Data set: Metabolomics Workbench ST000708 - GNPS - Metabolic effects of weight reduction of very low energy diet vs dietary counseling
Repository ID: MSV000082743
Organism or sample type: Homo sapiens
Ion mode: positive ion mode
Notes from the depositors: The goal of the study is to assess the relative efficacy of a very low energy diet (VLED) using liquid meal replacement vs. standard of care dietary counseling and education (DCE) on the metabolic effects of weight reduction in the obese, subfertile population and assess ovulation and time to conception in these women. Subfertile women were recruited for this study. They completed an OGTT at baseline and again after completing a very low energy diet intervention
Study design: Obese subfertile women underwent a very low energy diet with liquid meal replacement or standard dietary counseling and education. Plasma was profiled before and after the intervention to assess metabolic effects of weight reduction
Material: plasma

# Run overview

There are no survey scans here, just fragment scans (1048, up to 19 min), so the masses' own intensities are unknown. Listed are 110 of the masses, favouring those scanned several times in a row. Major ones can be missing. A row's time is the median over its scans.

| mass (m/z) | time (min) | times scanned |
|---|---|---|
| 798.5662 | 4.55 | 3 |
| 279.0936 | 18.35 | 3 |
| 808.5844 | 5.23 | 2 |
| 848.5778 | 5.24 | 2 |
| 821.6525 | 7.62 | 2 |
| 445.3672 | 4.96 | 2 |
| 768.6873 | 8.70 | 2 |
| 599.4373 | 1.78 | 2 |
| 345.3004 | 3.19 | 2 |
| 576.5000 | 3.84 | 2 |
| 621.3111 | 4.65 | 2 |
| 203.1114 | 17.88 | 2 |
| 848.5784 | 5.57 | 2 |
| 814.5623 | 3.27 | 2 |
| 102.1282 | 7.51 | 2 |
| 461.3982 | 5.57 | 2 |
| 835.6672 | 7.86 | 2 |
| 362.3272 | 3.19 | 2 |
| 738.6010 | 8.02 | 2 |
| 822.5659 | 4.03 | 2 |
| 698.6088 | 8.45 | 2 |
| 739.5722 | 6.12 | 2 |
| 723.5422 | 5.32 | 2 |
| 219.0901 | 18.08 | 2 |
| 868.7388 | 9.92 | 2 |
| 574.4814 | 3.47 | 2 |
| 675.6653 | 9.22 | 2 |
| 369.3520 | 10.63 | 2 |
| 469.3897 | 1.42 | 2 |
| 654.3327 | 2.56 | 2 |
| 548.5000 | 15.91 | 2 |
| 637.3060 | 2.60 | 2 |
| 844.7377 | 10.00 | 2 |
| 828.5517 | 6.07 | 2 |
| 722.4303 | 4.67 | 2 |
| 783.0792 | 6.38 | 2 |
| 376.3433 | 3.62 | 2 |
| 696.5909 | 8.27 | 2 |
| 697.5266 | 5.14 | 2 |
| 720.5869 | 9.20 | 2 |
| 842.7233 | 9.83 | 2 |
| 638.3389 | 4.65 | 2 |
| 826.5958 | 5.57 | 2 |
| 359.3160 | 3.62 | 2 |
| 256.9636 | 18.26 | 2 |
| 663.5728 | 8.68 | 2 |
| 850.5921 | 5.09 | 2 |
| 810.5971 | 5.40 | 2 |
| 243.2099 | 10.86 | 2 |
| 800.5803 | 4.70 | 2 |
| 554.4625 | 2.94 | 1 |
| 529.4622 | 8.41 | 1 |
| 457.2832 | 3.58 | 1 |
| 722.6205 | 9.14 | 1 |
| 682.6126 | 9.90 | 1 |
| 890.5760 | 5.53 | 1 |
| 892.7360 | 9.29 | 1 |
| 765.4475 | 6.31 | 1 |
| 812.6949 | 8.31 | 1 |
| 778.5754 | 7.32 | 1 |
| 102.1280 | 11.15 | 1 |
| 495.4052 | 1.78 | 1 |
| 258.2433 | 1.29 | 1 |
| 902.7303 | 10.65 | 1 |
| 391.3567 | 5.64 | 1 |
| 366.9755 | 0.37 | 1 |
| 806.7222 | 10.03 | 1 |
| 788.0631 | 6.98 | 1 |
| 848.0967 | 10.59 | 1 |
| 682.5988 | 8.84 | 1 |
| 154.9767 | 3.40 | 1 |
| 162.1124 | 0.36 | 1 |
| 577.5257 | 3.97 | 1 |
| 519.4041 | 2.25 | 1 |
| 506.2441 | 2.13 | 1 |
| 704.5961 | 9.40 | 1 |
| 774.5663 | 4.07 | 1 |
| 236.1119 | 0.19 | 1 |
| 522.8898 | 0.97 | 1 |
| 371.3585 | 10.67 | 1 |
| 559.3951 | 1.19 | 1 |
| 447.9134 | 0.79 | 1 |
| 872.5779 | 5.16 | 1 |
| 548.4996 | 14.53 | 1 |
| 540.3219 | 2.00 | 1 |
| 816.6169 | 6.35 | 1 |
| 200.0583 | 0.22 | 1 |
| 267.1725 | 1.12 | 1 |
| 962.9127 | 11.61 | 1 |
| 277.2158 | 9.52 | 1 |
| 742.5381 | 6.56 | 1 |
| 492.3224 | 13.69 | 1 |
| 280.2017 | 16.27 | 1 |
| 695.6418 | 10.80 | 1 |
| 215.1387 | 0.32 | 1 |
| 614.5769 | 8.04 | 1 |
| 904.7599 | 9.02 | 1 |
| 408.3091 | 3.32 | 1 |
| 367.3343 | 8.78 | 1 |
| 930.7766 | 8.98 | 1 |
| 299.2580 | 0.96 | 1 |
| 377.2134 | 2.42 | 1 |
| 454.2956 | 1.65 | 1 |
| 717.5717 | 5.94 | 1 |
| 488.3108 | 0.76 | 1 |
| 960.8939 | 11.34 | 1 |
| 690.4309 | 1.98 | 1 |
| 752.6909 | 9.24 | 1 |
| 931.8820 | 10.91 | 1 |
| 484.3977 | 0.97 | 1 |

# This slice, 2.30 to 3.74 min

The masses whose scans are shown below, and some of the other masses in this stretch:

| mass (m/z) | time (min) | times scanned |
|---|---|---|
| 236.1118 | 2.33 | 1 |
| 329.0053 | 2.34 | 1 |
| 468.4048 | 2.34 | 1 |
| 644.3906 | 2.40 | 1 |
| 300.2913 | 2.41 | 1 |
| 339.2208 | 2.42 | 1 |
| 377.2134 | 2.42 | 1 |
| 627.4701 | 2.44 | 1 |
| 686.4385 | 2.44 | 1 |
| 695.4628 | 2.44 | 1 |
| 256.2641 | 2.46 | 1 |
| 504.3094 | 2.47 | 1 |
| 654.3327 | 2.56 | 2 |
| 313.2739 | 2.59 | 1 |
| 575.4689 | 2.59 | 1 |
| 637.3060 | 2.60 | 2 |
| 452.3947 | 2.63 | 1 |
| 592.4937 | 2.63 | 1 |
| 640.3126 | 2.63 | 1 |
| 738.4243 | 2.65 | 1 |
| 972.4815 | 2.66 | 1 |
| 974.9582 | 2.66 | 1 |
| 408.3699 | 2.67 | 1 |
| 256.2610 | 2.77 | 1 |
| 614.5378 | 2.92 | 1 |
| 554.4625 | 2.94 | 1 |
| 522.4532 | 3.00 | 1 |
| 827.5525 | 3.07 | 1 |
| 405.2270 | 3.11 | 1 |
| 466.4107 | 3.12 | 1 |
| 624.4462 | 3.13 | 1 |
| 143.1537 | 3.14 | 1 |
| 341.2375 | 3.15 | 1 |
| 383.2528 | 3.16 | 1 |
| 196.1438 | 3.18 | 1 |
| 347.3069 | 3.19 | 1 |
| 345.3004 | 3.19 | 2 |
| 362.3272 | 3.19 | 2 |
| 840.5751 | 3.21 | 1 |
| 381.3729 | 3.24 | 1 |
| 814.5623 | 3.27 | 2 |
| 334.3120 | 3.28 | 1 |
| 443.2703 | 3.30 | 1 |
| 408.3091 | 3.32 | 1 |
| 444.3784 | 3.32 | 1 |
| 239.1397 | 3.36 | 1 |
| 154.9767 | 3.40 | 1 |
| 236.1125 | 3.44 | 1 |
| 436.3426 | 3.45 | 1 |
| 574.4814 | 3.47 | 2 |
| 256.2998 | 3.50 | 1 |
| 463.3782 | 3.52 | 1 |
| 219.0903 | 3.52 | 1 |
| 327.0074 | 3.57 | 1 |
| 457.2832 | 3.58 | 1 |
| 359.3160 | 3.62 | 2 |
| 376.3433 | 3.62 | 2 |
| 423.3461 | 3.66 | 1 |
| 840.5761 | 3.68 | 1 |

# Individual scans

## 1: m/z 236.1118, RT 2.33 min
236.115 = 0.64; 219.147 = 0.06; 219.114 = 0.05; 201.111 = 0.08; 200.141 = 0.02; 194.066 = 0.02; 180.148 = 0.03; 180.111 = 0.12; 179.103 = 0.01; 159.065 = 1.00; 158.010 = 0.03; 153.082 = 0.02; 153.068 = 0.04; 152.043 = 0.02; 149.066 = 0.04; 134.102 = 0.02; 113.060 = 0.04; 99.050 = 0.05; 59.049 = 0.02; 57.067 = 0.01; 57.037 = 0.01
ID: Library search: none. Ranked ion formulas (unconfirmed): C9H18NO6+ 0.22.

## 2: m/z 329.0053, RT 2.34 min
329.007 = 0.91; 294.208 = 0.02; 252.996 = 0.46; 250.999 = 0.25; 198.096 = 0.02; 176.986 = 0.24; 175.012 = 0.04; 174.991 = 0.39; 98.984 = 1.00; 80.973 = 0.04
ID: Ion formula probably C9H19Cl3O4P+. The selected precursor is its M+2 isotope peak.

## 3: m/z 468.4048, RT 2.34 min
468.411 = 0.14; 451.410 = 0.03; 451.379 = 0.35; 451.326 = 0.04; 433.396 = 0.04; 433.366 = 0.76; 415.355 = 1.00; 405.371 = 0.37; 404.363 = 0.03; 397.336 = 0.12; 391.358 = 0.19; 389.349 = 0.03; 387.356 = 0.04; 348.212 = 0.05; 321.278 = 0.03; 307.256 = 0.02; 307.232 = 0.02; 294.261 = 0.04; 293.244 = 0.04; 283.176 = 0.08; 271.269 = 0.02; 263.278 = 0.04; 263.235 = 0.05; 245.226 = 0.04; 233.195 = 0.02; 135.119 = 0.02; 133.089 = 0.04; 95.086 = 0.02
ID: Ion formula probably C28H54NO4+. A better scan would help confirm this.

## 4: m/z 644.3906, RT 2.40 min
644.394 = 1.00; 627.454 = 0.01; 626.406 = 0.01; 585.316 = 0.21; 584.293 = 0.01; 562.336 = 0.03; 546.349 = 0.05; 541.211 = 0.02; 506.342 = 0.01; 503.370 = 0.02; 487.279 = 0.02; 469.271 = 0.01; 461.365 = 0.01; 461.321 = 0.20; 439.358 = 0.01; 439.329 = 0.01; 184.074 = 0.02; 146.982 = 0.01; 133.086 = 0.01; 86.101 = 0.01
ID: Ion formula probably C31H60NNaO9P+. A better scan would help confirm this.

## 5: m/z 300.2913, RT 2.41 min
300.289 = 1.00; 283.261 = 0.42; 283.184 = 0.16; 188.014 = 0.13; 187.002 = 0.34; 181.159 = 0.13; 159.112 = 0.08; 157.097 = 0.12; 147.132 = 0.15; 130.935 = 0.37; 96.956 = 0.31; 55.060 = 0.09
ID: Ion formula probably C18H38NO2+. A better scan would help confirm this.

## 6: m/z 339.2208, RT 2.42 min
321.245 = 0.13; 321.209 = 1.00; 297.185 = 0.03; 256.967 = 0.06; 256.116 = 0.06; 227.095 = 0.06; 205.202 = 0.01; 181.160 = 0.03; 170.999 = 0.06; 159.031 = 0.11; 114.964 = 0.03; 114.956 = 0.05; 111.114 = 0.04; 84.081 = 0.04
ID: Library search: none. Ranked ion formulas (unconfirmed): C17H31N4OS+ 0.09. Mass differences fit H2O to 321.209.

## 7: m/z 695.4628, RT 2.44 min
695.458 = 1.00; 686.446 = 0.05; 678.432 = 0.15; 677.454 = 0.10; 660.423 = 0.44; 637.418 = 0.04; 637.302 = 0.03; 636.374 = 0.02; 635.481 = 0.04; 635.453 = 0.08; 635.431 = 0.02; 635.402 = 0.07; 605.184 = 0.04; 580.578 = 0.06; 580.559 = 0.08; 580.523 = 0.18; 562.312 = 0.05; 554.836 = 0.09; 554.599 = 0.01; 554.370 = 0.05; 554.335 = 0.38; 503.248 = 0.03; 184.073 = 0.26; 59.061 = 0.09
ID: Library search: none. Ranked ion formulas (unconfirmed): C41H63N2O7+ 0.17. Mass differences fit H2O to 677.454, H2O + NH3 to 660.423. By mass alone: 59.061 C2H7N2+.

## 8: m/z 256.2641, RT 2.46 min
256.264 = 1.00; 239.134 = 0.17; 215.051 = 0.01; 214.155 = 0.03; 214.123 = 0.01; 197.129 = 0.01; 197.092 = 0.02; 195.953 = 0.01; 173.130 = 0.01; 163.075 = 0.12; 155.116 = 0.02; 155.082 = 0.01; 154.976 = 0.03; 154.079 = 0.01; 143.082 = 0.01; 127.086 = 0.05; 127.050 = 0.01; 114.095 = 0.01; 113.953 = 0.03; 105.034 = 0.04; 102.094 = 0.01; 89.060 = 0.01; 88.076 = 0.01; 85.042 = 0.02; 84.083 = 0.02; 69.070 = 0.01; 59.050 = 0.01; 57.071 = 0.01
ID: Ion formula probably C16H34NO+. The call may need more than this one scan.

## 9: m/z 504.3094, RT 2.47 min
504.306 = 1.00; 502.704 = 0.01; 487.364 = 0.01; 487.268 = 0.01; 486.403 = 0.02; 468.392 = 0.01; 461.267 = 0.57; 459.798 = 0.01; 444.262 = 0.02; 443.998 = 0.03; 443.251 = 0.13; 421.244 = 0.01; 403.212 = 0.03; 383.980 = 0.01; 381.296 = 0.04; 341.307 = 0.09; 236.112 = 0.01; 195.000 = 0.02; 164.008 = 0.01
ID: Assigned product ions: 443.251 C21H41NaO6P+, 381.296 C21H42NaO4+, 341.307 C21H41O3+, 164.008 C2H8NNaO4P+. C23H48NO7P, seen as [M+Na]+: LPE 18:0. The spectrum gives chain length, not branching or attachment site. Class: lysophosphatidylethanolamine.

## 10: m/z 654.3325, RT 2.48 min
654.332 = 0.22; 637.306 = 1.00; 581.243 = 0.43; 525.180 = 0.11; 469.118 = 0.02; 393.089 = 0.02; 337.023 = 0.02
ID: [M+NH4]+ of C33H50O8P2; best candidate, uncertain: CC(C)(C)c1ccc(OP2(=O)OCC3(CO2)COP(=O)(Oc2ccc(C(C)(C)C)cc2C(C)(C)C)OC3)c(C(C)(C)C)c1.
Possible structures for C33H50O8P2 [M+NH4]+ (probability):
- 63% CC(C)(C)c1ccc(OP2(=O)OCC3(CO2)COP(=O)(Oc2ccc(C(C)(C)C)cc2C(C)(C)C)OC3)c(C(C)(C)C)c1
- 37% something else

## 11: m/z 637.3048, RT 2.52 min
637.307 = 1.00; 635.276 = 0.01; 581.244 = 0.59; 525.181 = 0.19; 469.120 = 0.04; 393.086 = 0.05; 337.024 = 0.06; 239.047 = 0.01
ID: Comes out with scan 10, and together they fit one molecule, C33H50O8P2, as [M+NH4]+ there and [M+H]+ here. The ion is then C33H51O8P2+.

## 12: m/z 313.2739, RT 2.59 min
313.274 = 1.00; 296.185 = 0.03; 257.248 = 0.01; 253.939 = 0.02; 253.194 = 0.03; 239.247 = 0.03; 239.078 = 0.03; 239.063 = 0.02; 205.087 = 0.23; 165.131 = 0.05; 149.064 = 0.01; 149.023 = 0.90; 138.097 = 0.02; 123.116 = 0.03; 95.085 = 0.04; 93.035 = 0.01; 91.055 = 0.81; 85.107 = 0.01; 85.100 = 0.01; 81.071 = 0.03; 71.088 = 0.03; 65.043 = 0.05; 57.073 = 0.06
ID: Ion formula probably C19H37O3+. This ion alone may not settle the call.

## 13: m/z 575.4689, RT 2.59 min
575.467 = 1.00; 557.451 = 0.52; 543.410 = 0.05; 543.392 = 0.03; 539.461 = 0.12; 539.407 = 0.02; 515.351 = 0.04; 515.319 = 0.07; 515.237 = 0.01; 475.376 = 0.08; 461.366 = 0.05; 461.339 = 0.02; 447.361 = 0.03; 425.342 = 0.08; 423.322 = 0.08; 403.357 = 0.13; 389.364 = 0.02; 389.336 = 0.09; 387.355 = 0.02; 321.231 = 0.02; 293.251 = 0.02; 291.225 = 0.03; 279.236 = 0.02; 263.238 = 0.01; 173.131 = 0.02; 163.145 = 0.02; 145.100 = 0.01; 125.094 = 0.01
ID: Ion formula probably C36H63O5+. This ion alone may not settle the call.

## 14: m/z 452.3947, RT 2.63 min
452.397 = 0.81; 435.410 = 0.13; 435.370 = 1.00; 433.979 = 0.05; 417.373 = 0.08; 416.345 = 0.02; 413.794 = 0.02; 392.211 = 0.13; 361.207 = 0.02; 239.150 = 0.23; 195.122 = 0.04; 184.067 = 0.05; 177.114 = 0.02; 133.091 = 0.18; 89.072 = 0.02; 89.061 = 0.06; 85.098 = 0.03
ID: Ion C24H54NO6+, likely [M+NH4]+ of C24H50O6; structure open. A better scan would help confirm this.
Possible structures for C24H50O6 [M+NH4]+ (probability):
- 41% CCCCCCCCCCCCCCOCCOCCOCCOCCOCCO
- 5% CCCCCCCCCCCCC(C)OCCOCCOCCOCCOCCO (in silico)
- 54% something else

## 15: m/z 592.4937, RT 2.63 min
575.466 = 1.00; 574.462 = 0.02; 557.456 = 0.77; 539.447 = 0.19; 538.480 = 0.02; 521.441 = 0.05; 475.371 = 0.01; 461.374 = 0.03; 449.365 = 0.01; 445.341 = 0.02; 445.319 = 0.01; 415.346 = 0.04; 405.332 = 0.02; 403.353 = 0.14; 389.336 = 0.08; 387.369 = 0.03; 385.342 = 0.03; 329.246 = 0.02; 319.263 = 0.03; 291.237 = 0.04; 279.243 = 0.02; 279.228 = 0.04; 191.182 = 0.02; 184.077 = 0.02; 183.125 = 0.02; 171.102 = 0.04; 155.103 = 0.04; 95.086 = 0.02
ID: Fragments: 575.466 C36H63O5+, 557.456 C36H61O4+. Ion C36H66NO5+, likely [M+NH4]+ of C36H62O5; structure open.

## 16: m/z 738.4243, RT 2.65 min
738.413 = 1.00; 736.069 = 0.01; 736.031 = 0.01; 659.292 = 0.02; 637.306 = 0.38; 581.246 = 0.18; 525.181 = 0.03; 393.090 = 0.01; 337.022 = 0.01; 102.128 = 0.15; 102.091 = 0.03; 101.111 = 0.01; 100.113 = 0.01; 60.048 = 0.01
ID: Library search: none. Ranked ion formulas (unconfirmed): C35H64NO15+ 0.15. By mass alone: 102.128 C6H16N+.

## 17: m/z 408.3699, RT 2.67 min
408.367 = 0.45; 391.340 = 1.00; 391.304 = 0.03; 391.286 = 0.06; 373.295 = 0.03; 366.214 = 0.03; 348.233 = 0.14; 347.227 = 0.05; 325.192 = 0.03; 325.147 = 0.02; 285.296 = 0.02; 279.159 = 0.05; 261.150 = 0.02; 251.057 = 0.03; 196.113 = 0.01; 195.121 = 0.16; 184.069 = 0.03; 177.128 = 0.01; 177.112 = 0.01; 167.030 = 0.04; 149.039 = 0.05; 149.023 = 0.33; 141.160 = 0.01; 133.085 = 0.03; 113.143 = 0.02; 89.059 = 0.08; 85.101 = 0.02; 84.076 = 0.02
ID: Ion C22H50NO5+, likely [M+NH4]+ of C22H46O5; structure open. A better scan would help confirm this.
Possible structures for C22H46O5 [M+NH4]+ (probability):
- 36% 2-[2-[2-(2-tetradecoxyethoxy)ethoxy]ethoxy]ethanol, CCCCCCCCCCCCCCOCCOCCOCCOCCO
- 64% something else

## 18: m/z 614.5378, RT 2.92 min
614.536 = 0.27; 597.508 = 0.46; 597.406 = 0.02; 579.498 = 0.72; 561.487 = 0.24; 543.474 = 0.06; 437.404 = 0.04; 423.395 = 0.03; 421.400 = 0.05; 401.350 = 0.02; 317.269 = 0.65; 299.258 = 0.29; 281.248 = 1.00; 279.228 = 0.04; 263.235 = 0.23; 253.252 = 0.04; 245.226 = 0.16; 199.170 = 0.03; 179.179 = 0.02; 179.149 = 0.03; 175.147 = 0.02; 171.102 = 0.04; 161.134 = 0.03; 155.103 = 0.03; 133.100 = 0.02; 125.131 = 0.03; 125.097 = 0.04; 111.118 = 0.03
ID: Fragments: 579.498 C36H67O5+, 317.269 C18H37O4+, 281.248 C18H33O2+. Ion C36H72NO6+, likely [M+NH4]+ of C36H68O6; structure open.

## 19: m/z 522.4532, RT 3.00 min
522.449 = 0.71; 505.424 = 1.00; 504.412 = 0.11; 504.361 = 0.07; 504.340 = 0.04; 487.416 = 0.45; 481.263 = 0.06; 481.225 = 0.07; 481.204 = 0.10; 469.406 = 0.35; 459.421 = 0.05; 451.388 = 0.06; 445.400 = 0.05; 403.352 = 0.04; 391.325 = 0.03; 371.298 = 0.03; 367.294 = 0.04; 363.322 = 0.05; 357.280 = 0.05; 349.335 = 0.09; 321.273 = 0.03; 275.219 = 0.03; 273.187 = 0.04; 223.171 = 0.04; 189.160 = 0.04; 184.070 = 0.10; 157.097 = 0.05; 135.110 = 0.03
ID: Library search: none. Ranked ion formulas (unconfirmed): C32H60NO4+ 0.78. If right, neutral C32H56O4, [M+NH4]+. Under C32H60NO4+: fragments: 505.424 C32H57O4+, 487.416 C32H55O3+, 469.406 C32H53O2+, 459.421 C31H55O2+. Mass differences fit NH3 to 505.424, H2O + NH3 to 487.416.

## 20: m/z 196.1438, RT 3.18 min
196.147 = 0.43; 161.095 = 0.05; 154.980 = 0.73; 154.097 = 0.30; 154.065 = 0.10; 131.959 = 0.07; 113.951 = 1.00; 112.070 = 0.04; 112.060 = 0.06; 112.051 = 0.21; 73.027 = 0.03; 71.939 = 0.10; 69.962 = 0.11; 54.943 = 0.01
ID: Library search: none. No confident formula. Mass differences fit C3H6 to 154.097. By mass alone: 154.097 C7H12N3O+.

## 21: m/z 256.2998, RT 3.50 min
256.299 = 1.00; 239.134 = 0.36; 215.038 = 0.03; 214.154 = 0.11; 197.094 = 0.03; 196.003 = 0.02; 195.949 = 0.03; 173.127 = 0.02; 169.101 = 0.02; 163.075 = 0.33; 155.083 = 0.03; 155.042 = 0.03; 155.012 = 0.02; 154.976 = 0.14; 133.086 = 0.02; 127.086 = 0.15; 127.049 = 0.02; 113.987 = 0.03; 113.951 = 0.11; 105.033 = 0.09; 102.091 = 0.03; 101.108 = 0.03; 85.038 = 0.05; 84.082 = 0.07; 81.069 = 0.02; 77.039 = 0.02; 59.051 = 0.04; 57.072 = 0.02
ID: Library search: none. No confident formula.

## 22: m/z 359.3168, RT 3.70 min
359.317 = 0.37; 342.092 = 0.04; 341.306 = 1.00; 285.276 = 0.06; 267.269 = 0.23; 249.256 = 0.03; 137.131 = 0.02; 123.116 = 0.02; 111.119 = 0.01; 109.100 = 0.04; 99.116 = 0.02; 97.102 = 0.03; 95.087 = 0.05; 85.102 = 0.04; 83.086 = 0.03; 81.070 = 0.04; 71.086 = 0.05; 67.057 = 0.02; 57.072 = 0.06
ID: Assigned ions: 341.306 C21H41O3+, 267.269 C18H35O+. C21H42O4, [M+H]+: MG 18:0 or an isomer (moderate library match). The spectrum gives chain length, not branching or attachment site. (monoacylglycerol)

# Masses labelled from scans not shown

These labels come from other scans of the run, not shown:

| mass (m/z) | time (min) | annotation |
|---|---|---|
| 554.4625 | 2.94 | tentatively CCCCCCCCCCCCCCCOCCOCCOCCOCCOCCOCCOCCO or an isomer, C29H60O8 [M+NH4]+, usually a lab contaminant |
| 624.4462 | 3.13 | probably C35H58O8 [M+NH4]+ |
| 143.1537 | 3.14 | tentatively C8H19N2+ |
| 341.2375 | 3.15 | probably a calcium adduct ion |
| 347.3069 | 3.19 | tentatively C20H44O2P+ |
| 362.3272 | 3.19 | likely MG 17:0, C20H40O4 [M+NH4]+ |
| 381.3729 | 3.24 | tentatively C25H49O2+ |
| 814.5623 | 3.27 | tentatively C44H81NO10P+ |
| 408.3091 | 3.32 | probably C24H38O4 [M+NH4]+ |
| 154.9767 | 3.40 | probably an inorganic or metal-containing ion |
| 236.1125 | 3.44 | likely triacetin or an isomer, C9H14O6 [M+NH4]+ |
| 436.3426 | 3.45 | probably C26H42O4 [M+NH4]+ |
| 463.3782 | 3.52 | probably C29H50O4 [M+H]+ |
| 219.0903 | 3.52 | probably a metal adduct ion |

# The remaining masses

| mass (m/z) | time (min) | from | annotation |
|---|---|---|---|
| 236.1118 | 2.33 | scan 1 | no label |
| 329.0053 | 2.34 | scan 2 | perhaps an isotope peak of C9H19Cl3O4P+ |
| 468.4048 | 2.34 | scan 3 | tentatively C28H54NO4+ |
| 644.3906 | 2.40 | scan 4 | tentatively C31H60NNaO9P+ |
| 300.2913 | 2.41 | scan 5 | tentatively C18H38NO2+ |
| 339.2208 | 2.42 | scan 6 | no label |
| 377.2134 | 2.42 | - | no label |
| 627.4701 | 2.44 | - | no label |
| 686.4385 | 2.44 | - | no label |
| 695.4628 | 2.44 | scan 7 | no label |
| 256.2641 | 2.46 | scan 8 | tentatively C16H34NO+ |
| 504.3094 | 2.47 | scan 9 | putatively LPE 18:0, C23H48NO7P [M+Na]+ |
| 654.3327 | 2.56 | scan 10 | tentatively CC(C)(C)c1ccc(OP2(=O)OCC3(CO2)COP(=O)(Oc2ccc(C(C)(C)C)cc2C(C)(C)C)OC3)c(C(C)(C)C)c1, C33H50O8P2 [M+NH4]+, usually a lab contaminant |
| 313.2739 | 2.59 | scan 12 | tentatively C19H37O3+ |
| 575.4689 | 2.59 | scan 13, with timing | probably [M+H]+ of the molecule that gives 592.4937 (C36H62O5) |
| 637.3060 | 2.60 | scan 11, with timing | probably [M+H]+ of the molecule that gives 654.3327 (C33H50O8P2), usually a lab contaminant |
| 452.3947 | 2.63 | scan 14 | probably C24H50O6 [M+NH4]+ |
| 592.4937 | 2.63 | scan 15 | probably C36H62O5 [M+NH4]+ |
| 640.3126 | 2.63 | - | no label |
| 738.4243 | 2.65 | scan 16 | no label |
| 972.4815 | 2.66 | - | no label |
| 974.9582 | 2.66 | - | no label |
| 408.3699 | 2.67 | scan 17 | probably C22H46O5 [M+NH4]+ |
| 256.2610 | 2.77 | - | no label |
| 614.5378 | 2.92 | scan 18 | probably C36H68O6 [M+NH4]+ |
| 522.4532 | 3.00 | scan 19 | no label |
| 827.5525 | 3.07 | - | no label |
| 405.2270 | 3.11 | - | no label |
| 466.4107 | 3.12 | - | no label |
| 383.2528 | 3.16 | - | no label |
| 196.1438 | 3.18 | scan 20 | no label |
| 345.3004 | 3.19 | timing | probably [M+H]+ of the molecule that gives 362.3272 (likely MG 17:0) |
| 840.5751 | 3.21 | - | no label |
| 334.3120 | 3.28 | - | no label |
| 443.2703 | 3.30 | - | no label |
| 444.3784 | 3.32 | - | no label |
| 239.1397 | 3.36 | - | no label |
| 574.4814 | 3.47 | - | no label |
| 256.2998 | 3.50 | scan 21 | no label |
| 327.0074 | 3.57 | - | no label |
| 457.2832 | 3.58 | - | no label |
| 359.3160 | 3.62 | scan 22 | tentatively MG 18:0 or an isomer, C21H42O4 [M+H]+ |
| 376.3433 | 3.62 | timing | probably [M+NH4]+ of the molecule that gives 359.3160 (tentatively MG 18:0 or an isomer) |
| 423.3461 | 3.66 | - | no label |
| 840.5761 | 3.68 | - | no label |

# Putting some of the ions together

- At 2.56 min, 2 masses probably come from one molecule, tentatively CC(C)(C)c1ccc(OP2(=O)OCC3(CO2)COP(=O)(Oc2ccc(C(C)(C)C)cc2C(C)(C)C)OC3)c(C(C)(C)C)c1 (C33H50O8P2), usually a lab contaminant: 654.3327 [M+NH4]+ and 637.3060 [M+H]+.
- At 2.63 min, 2 masses probably come from one molecule, C36H62O5: 592.4937 [M+NH4]+ and 575.4689 [M+H]+.
- At 3.19 min, 2 masses probably come from one molecule, likely MG 17:0 (C20H40O4): 362.3272 [M+NH4]+ and 345.3004 [M+H]+.
- At 3.62 min, 2 masses probably come from one molecule, tentatively MG 18:0 or an isomer (C21H42O4): 359.3160 [M+H]+ and 376.3433 [M+NH4]+.